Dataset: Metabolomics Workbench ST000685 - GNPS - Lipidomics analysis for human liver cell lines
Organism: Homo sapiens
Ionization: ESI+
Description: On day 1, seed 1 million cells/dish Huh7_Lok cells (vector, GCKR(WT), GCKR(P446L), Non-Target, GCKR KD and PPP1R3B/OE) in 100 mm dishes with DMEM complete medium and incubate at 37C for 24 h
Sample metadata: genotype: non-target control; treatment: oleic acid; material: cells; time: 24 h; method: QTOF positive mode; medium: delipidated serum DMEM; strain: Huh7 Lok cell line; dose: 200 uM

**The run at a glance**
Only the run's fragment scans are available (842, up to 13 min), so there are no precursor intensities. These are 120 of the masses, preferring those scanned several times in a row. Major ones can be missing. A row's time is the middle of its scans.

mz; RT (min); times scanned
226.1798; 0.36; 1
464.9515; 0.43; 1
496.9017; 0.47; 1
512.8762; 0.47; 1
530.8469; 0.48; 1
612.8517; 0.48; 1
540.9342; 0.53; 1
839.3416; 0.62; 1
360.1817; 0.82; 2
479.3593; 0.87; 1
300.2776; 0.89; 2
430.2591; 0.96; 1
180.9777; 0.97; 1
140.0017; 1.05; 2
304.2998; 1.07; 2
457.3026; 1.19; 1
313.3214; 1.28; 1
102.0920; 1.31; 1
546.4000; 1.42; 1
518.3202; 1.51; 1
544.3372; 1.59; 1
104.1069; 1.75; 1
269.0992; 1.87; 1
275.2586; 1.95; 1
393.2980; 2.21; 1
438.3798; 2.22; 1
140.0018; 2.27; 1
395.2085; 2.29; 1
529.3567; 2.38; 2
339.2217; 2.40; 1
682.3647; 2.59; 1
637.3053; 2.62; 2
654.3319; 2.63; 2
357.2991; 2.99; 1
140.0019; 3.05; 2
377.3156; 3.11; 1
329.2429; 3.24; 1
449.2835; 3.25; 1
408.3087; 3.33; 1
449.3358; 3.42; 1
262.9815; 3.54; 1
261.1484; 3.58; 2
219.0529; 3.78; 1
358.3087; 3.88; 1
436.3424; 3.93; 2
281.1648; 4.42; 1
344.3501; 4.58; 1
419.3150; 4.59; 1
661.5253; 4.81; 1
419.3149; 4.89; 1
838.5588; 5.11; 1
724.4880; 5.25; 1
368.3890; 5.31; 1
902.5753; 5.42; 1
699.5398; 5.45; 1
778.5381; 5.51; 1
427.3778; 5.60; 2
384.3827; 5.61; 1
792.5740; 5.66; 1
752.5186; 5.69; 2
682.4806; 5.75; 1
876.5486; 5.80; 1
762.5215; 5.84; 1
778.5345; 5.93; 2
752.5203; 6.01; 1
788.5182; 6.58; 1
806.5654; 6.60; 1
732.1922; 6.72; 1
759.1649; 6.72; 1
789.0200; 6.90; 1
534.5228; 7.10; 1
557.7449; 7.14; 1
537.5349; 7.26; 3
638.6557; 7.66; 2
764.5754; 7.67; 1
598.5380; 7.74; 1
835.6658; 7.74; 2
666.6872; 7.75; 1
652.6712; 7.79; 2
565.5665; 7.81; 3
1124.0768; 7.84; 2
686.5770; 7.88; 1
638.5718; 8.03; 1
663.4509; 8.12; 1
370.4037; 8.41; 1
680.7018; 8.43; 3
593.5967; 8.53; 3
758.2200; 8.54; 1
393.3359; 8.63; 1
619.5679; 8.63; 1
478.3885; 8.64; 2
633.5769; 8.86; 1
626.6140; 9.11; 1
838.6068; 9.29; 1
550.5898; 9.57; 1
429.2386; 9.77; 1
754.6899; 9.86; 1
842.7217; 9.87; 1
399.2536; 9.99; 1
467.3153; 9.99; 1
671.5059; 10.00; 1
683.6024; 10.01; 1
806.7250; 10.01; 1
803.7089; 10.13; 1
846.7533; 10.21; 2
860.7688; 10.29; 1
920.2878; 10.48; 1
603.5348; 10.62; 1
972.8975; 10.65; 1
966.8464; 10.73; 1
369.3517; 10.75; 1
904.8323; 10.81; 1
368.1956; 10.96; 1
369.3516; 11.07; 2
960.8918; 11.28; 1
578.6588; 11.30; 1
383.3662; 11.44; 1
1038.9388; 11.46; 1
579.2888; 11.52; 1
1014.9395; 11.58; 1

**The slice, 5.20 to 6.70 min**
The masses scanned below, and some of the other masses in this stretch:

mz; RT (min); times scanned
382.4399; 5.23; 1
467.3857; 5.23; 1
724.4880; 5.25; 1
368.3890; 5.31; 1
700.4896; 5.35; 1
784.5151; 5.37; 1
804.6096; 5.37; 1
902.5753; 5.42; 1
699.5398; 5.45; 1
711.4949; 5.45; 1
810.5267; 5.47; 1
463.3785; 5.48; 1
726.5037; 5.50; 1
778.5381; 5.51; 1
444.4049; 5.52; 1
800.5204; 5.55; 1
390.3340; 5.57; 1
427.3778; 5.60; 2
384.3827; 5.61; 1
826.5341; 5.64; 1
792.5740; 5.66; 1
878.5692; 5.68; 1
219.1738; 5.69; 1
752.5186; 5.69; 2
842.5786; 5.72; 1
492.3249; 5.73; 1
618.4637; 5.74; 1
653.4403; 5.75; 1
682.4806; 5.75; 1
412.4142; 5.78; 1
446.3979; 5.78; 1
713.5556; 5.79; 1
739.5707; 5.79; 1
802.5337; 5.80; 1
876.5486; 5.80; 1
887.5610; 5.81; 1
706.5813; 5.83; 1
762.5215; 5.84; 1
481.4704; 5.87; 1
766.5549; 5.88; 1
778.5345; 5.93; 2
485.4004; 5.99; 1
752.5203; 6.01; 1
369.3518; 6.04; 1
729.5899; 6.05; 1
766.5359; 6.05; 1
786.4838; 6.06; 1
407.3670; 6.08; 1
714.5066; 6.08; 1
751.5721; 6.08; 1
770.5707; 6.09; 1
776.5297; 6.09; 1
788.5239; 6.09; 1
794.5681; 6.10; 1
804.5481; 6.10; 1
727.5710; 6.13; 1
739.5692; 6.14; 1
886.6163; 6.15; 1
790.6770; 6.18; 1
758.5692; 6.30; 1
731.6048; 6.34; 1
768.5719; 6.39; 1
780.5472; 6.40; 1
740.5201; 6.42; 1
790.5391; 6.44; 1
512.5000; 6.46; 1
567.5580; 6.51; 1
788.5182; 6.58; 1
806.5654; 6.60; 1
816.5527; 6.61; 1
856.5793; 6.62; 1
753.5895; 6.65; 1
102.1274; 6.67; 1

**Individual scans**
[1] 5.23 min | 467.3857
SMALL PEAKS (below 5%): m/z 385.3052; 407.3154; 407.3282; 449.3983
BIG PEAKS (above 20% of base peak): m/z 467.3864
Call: Best ion formula, uncertain: C30H52NaO2+.
Peaks: 467.3864 C30H52NaO2+ (precursor) | 407.3282 C27H44NaO+ (C3H8O lost) | 385.3052 C24H42NaO2+ (C6H10 lost)
Structure candidates for C30H52O2 [M+Na]+, most likely first: benzyl tricosanoate, CCCCCCCCCCCCCCCCCCCCCCC(=O)OCc1ccccc1, p=11% | not listed, p=89%

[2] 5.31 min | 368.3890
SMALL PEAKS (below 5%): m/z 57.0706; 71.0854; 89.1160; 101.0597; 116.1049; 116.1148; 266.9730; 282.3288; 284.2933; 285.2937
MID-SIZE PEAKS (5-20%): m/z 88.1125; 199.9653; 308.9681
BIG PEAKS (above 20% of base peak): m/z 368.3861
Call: Best ion formula, uncertain: C24H50NO+. This scan alone may not settle the call.

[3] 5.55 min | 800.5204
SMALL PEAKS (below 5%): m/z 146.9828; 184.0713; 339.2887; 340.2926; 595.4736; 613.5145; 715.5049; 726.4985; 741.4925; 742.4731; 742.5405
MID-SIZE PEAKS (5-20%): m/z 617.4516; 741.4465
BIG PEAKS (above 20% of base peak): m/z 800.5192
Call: A weak lead: PC 36:6, C44H76NO8P, [M+Na]+.
Peaks: 800.5192 C44H76NNaO8P+ (precursor) | 741.4465 C41H67NaO8P+ (C3H9N lost) | 339.2887 C21H39O3+ | 146.9828 C4H4O4P+

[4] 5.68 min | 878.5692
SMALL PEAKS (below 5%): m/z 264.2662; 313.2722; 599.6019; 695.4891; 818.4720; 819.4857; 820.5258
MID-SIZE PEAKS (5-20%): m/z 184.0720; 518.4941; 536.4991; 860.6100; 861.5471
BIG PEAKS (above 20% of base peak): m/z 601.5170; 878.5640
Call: Ion C45H85NO13P+, likely [M+NH4]+ of C45H81O13P; structure open.
Peaks: 878.5640 C45H85NO13P+ (precursor) | 861.5471 C45H82O13P+ (NH3 lost) | 601.5170 C39H69O4+ | 536.4991 C34H66NO3+ | 518.4941 C34H64NO2+ | 313.2722 C19H37O3+ | 184.0720 C5H15NO4P+

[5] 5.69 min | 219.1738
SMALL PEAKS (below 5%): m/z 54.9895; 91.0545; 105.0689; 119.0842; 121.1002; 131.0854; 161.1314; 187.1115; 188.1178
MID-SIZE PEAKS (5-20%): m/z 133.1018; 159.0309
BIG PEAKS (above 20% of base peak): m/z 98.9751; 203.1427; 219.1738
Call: The ion is C15H23O+.

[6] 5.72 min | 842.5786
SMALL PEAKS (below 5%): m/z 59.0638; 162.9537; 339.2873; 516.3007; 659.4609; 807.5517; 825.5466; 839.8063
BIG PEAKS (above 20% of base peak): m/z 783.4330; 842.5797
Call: Best ion formula, uncertain: C50H76N5O6+. This ion alone may not settle the call.

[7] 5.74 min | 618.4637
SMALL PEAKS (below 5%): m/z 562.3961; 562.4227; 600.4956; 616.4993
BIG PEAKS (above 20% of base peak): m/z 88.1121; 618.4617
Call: Losses from the precursor: C4H8 to 562.3961. By mass alone: 88.1121 C5H14N+. Formula: undetermined. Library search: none.

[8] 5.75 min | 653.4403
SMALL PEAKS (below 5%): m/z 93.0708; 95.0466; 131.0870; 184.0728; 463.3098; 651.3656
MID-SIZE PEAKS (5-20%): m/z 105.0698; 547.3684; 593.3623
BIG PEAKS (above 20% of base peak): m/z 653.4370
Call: Best ion formula, uncertain: C40H61O7+. This ion alone may not settle the call.

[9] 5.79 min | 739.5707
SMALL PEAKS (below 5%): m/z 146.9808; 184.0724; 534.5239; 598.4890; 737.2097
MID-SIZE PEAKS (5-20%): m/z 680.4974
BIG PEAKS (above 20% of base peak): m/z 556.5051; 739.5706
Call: Ion C40H81N2NaO6P+, likely [M+Na]+ of C40H81N2O6P; structure open.
Peaks: 739.5706 C40H81N2NaO6P+ (precursor) | 680.4974 C37H72NNaO6P+ (C3H9N lost) | 146.9808 C2H5NaO4P+

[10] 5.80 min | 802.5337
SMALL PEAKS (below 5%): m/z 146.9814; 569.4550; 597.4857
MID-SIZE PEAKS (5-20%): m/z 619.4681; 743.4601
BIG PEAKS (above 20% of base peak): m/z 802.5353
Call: Probably PC 36:5, C44H78NO8P, as [M+Na]+.
Peaks: 802.5353 C44H78NNaO8P+ (precursor) | 743.4601 C41H69NaO8P+ (C3H9N lost) | 146.9814 C2H5NaO4P+

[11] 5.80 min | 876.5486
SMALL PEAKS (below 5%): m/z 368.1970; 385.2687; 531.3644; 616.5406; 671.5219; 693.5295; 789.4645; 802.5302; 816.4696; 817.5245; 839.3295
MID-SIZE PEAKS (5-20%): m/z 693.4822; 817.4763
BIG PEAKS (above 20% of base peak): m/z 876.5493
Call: Ion C50H80NNaO8P+, likely [M+Na]+ of C50H80NO8P; structure open. Likely class: Glycerophospholipids. This scan alone may not settle the call.
Peaks: 876.5493 C50H80NNaO8P+ (precursor) | 817.4763 C47H71NaO8P+ (C3H9N lost) | 789.4645 C45H69NNaO7P+•

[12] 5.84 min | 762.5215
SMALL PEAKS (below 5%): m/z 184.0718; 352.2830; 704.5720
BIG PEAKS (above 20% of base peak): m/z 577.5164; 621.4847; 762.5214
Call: Best ion formula, uncertain: C40H77NO10P+. This scan alone may not settle the call.
Peaks: 762.5214 C40H77NO10P+ (precursor) | 621.4847 C34H70O7P+ | 577.5164 C37H69O4+ | 184.0718 C5H15NO4P+

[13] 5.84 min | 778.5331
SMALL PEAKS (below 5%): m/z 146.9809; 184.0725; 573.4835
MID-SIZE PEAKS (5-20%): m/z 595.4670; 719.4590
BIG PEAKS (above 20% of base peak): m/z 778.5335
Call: Best ion formula, uncertain: C42H78NNaO8P+.
Peaks: 778.5335 C42H78NNaO8P+ (precursor) | 719.4590 C39H69NaO8P+ (C3H9N lost) | 146.9809 C2H5NaO4P+

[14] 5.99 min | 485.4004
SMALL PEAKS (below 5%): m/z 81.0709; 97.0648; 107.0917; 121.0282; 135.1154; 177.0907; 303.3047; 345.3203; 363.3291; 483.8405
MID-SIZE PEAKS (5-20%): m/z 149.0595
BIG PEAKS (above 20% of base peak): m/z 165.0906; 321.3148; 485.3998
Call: Best ion formula, uncertain: C32H53O3+.
Peaks: 485.3998 C32H53O3+ (precursor) | 321.3148 C22H41O+ | 303.3047 C22H39+ | 165.0906 C10H13O2+ | 149.0595 C9H9O2+ | 135.1154 C10H15+ | 121.0282 C7H5O2+ | 97.0648 C6H9O+

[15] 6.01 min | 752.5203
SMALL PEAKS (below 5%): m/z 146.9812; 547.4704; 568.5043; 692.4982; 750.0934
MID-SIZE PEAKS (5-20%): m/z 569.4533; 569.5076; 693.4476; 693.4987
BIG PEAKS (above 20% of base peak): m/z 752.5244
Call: Losses from the precursor: C3H9N to 693.4476. Ranked ion formulas (unconfirmed): C40H76NNaO8P+, score 0.31. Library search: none.

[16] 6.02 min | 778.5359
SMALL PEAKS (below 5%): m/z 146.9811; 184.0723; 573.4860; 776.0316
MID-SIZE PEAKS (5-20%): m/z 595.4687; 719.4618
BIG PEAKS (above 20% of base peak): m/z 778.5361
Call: Best ion formula, uncertain: C42H78NNaO8P+. Likely class: Glycerophospholipids.
Peaks: 778.5361 C42H78NNaO8P+ (precursor) | 719.4618 C39H69NaO8P+ (C3H9N lost) | 146.9811 C2H5NaO4P+

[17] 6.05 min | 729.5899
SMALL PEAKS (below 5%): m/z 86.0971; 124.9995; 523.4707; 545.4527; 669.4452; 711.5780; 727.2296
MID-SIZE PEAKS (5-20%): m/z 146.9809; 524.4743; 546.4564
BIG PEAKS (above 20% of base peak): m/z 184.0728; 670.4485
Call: Lipid SM 36:2;O2 (C41H81N2O6P, [M+H]+); chains and positions are not fixed.
Peaks: 184.0728 C5H15NO4P+

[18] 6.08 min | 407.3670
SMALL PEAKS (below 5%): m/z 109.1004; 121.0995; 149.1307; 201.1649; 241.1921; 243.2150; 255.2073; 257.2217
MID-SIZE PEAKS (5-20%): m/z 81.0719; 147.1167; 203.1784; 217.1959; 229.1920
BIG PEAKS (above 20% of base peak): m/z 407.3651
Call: Best ion formula, uncertain: C30H47+. This ion alone may not settle the call.

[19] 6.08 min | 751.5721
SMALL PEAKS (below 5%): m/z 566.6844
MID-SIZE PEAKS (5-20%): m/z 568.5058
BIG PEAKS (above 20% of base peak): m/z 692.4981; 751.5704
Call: Appears at about the same time as scan 17, and together they fit one molecule, C41H81N2O6P, as [M+H]+ there and [M+Na]+ here. That would make the ion C41H81N2NaO6P+.
Peaks: 751.5704 C41H81N2NaO6P+ (precursor) | 692.4981 C38H72NNaO6P+ (C3H9N lost)

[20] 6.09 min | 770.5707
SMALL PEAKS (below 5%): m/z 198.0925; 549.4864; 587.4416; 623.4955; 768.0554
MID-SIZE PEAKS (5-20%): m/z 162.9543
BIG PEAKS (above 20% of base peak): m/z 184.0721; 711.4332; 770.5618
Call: Best ion formula, uncertain: C43H81NO8P+. This scan alone may not settle the call.

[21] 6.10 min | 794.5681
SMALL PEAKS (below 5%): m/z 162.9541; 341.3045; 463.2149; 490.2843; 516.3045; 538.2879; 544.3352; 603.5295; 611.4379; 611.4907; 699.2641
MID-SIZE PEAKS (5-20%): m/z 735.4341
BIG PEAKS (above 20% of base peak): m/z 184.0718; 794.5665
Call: Best ion formula, uncertain: C45H81NO8P+. This ion alone may not settle the call.
Peaks: 794.5665 C45H81NO8P+ (precursor) | 611.4379 C35H64O6P+ | 603.5295 C39H71O4+ | 544.3352 C28H51NO7P+ | 184.0718 C5H15NO4P+

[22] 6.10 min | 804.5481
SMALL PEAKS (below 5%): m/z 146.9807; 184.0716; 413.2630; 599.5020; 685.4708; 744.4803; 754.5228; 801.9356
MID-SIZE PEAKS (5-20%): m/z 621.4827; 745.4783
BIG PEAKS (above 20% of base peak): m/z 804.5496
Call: Ion C44H80NNaO8P+, likely [M+Na]+ of C44H80NO8P; structure open.
Peaks: 804.5496 C44H80NNaO8P+ (precursor) | 745.4783 C41H71NaO8P+ (C3H9N lost) | 146.9807 C2H5NaO4P+

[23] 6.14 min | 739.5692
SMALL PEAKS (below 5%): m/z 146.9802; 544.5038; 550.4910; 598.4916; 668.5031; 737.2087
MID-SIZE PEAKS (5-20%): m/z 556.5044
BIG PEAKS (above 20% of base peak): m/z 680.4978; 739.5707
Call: Ion C40H81N2NaO6P+, likely [M+Na]+ of C40H81N2O6P; structure open.
Peaks: 739.5707 C40H81N2NaO6P+ (precursor) | 680.4978 C37H72NNaO6P+ (C3H9N lost)

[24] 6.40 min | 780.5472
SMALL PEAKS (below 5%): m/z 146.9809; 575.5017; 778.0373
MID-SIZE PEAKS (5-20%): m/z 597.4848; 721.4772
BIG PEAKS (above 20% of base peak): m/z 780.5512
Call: Ion C42H80NNaO8P+, likely [M+Na]+ of C42H80NO8P; structure open.
Peaks: 780.5512 C42H80NNaO8P+ (precursor) | 721.4772 C39H71NaO8P+ (C3H9N lost) | 146.9809 C2H5NaO4P+

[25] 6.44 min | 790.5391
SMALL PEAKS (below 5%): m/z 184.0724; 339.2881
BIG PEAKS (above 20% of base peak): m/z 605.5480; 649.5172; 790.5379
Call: Best ion formula, uncertain: C45H77NO8P+.
Peaks: 790.5379 C45H77NO8P+ (precursor) | 649.5172 C43H69O4+ | 605.5480 C39H73O4+

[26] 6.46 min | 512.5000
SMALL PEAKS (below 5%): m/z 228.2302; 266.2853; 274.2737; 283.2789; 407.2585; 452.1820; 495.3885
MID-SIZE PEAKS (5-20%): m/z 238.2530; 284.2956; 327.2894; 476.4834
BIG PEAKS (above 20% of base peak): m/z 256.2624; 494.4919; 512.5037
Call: Probably Cer 32:0;O2, C32H65NO3, as [M+H]+.
Peaks: 512.5037 C32H66NO3+ (precursor) | 494.4919 C32H64NO2+ (H2O lost) | 476.4834 C32H62NO+ (2 H2O lost) | 327.2894 C20H39O3+ | 284.2956 C18H38NO+ | 256.2624 C16H34NO+ | 238.2530 C16H32N+ | 228.2302 C14H30NO+

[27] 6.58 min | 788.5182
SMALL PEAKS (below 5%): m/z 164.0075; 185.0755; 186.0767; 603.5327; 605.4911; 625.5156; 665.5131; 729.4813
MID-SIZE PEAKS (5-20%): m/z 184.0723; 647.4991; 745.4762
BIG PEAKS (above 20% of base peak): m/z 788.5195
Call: Best ion formula, uncertain: C43H76NNaO8P+.
Peaks: 788.5195 C43H76NNaO8P+ (precursor) | 745.4762 C41H71NaO8P+ (C2H5N lost) | 164.0075 C2H8NNaO4P+

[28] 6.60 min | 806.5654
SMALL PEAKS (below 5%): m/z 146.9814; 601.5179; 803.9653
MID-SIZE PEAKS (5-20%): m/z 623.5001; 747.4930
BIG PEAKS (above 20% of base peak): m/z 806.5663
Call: Best ion formula, uncertain: C46H81NO8P+.
Peaks: 806.5663 C46H81NO8P+ (precursor) | 747.4930 C43H72O8P+ (C3H9N lost) | 601.5179 C39H69O4+

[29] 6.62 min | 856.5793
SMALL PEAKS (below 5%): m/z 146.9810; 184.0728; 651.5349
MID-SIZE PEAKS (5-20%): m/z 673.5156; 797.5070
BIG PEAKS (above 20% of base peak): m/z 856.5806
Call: Ion C48H84NNaO8P+, likely [M+Na]+ of C48H84NO8P; structure open.
Peaks: 856.5806 C48H84NNaO8P+ (precursor) | 797.5070 C45H75NaO8P+ (C3H9N lost)

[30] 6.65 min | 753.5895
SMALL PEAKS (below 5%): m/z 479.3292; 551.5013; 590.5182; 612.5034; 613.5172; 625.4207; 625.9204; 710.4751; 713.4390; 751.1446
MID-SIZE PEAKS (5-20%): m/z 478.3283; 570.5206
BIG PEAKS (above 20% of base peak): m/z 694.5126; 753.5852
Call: Ion C41H83N2NaO6P+, likely [M+Na]+ of C41H83N2O6P; structure open.
Peaks: 753.5852 C41H83N2NaO6P+ (precursor) | 694.5126 C38H74NNaO6P+ (C3H9N lost) | 612.5034 C34H72NNaO4P+

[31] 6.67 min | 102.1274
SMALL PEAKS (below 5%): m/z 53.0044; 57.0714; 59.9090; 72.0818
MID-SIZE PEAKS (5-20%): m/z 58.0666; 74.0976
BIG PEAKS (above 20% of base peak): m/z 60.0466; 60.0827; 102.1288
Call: Best ion formula, uncertain: C6H16N+.

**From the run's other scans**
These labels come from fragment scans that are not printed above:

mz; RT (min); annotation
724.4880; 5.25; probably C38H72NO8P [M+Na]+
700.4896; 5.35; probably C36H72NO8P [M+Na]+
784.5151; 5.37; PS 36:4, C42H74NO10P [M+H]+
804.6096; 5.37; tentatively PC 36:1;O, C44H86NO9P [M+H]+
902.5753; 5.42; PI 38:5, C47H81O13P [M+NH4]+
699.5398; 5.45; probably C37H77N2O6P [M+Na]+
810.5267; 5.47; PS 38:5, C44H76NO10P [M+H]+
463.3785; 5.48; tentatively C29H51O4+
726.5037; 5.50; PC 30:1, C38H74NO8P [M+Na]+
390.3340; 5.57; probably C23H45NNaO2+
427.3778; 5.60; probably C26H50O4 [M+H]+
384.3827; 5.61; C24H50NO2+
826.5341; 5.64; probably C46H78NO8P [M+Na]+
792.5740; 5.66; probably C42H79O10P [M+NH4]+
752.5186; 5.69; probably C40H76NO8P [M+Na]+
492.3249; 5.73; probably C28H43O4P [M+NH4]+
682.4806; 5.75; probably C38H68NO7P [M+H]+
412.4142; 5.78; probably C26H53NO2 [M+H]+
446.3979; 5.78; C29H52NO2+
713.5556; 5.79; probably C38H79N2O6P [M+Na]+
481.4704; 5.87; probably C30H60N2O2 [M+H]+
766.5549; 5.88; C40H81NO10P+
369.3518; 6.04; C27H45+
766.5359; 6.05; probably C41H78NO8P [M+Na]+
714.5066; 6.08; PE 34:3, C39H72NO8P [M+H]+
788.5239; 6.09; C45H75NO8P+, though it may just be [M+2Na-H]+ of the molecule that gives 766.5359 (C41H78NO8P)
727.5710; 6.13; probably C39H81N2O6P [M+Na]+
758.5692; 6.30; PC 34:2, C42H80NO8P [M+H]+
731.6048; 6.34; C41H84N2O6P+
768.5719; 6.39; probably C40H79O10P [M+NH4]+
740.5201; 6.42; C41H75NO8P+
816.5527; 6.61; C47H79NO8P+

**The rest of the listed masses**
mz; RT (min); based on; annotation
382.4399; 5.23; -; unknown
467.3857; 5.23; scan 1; tentatively C30H52NaO2+
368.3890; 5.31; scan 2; tentatively C24H50NO+
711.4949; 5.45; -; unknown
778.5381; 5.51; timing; probably [M+H]+ of the molecule that gives 800.5204 (tentatively PC 36:6)
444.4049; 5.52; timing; probably [M+NH4]+ of the molecule that gives 427.3778 (C26H50O4)
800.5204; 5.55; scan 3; tentatively PC 36:6, C44H76NO8P [M+Na]+
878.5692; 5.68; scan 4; probably C45H81O13P [M+NH4]+
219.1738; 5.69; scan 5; probably C15H23O+
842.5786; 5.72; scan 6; tentatively C50H76N5O6+
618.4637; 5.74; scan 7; unknown
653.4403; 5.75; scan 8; tentatively C40H61O7+
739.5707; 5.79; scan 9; probably C40H81N2O6P [M+Na]+
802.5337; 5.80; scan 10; likely PC 36:5, C44H78NO8P [M+Na]+
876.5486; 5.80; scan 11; probably C50H80NO8P [M+Na]+
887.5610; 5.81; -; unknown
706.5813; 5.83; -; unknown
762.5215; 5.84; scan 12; tentatively C40H77NO10P+
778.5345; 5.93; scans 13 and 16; tentatively C42H78NNaO8P+
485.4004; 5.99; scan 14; tentatively C32H53O3+
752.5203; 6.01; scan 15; unknown
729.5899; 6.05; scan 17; SM 36:2;O2, C41H81N2O6P [M+H]+
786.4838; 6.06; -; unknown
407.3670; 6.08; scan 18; tentatively C30H47+
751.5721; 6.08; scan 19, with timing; probably [M+Na]+ of the molecule that gives 729.5899 (SM 36:2;O2)
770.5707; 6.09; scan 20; tentatively C43H81NO8P+
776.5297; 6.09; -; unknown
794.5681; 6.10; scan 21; tentatively C45H81NO8P+
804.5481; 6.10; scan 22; probably C44H80NO8P [M+Na]+
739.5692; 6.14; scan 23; probably C40H81N2O6P [M+Na]+
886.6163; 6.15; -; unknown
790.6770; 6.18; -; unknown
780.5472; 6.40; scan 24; probably C42H80NO8P [M+Na]+
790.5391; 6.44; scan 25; tentatively C45H77NO8P+
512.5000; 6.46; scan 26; likely Cer 32:0;O2, C32H65NO3 [M+H]+
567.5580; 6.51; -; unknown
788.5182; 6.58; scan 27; tentatively C43H76NNaO8P+
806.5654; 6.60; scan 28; tentatively C46H81NO8P+
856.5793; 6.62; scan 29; probably C48H84NO8P [M+Na]+
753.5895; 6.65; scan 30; probably C41H83N2O6P [M+Na]+
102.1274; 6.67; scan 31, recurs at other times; tentatively C6H16N+ (perhaps background, or a peak's tail)

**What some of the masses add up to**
- At 5.55 min, 2 masses probably come from one molecule, tentatively PC 36:6 (C44H76NO8P): 800.5204 [M+Na]+ and 778.5381 [M+H]+.
- At 5.60 min, 2 masses probably come from one molecule, C26H50O4: 427.3778 [M+H]+ and 444.4049 [M+NH4]+.
- At 6.05 min, 2 masses probably come from one molecule, SM 36:2;O2 (C41H81N2O6P): 729.5899 [M+H]+ and 751.5721 [M+Na]+.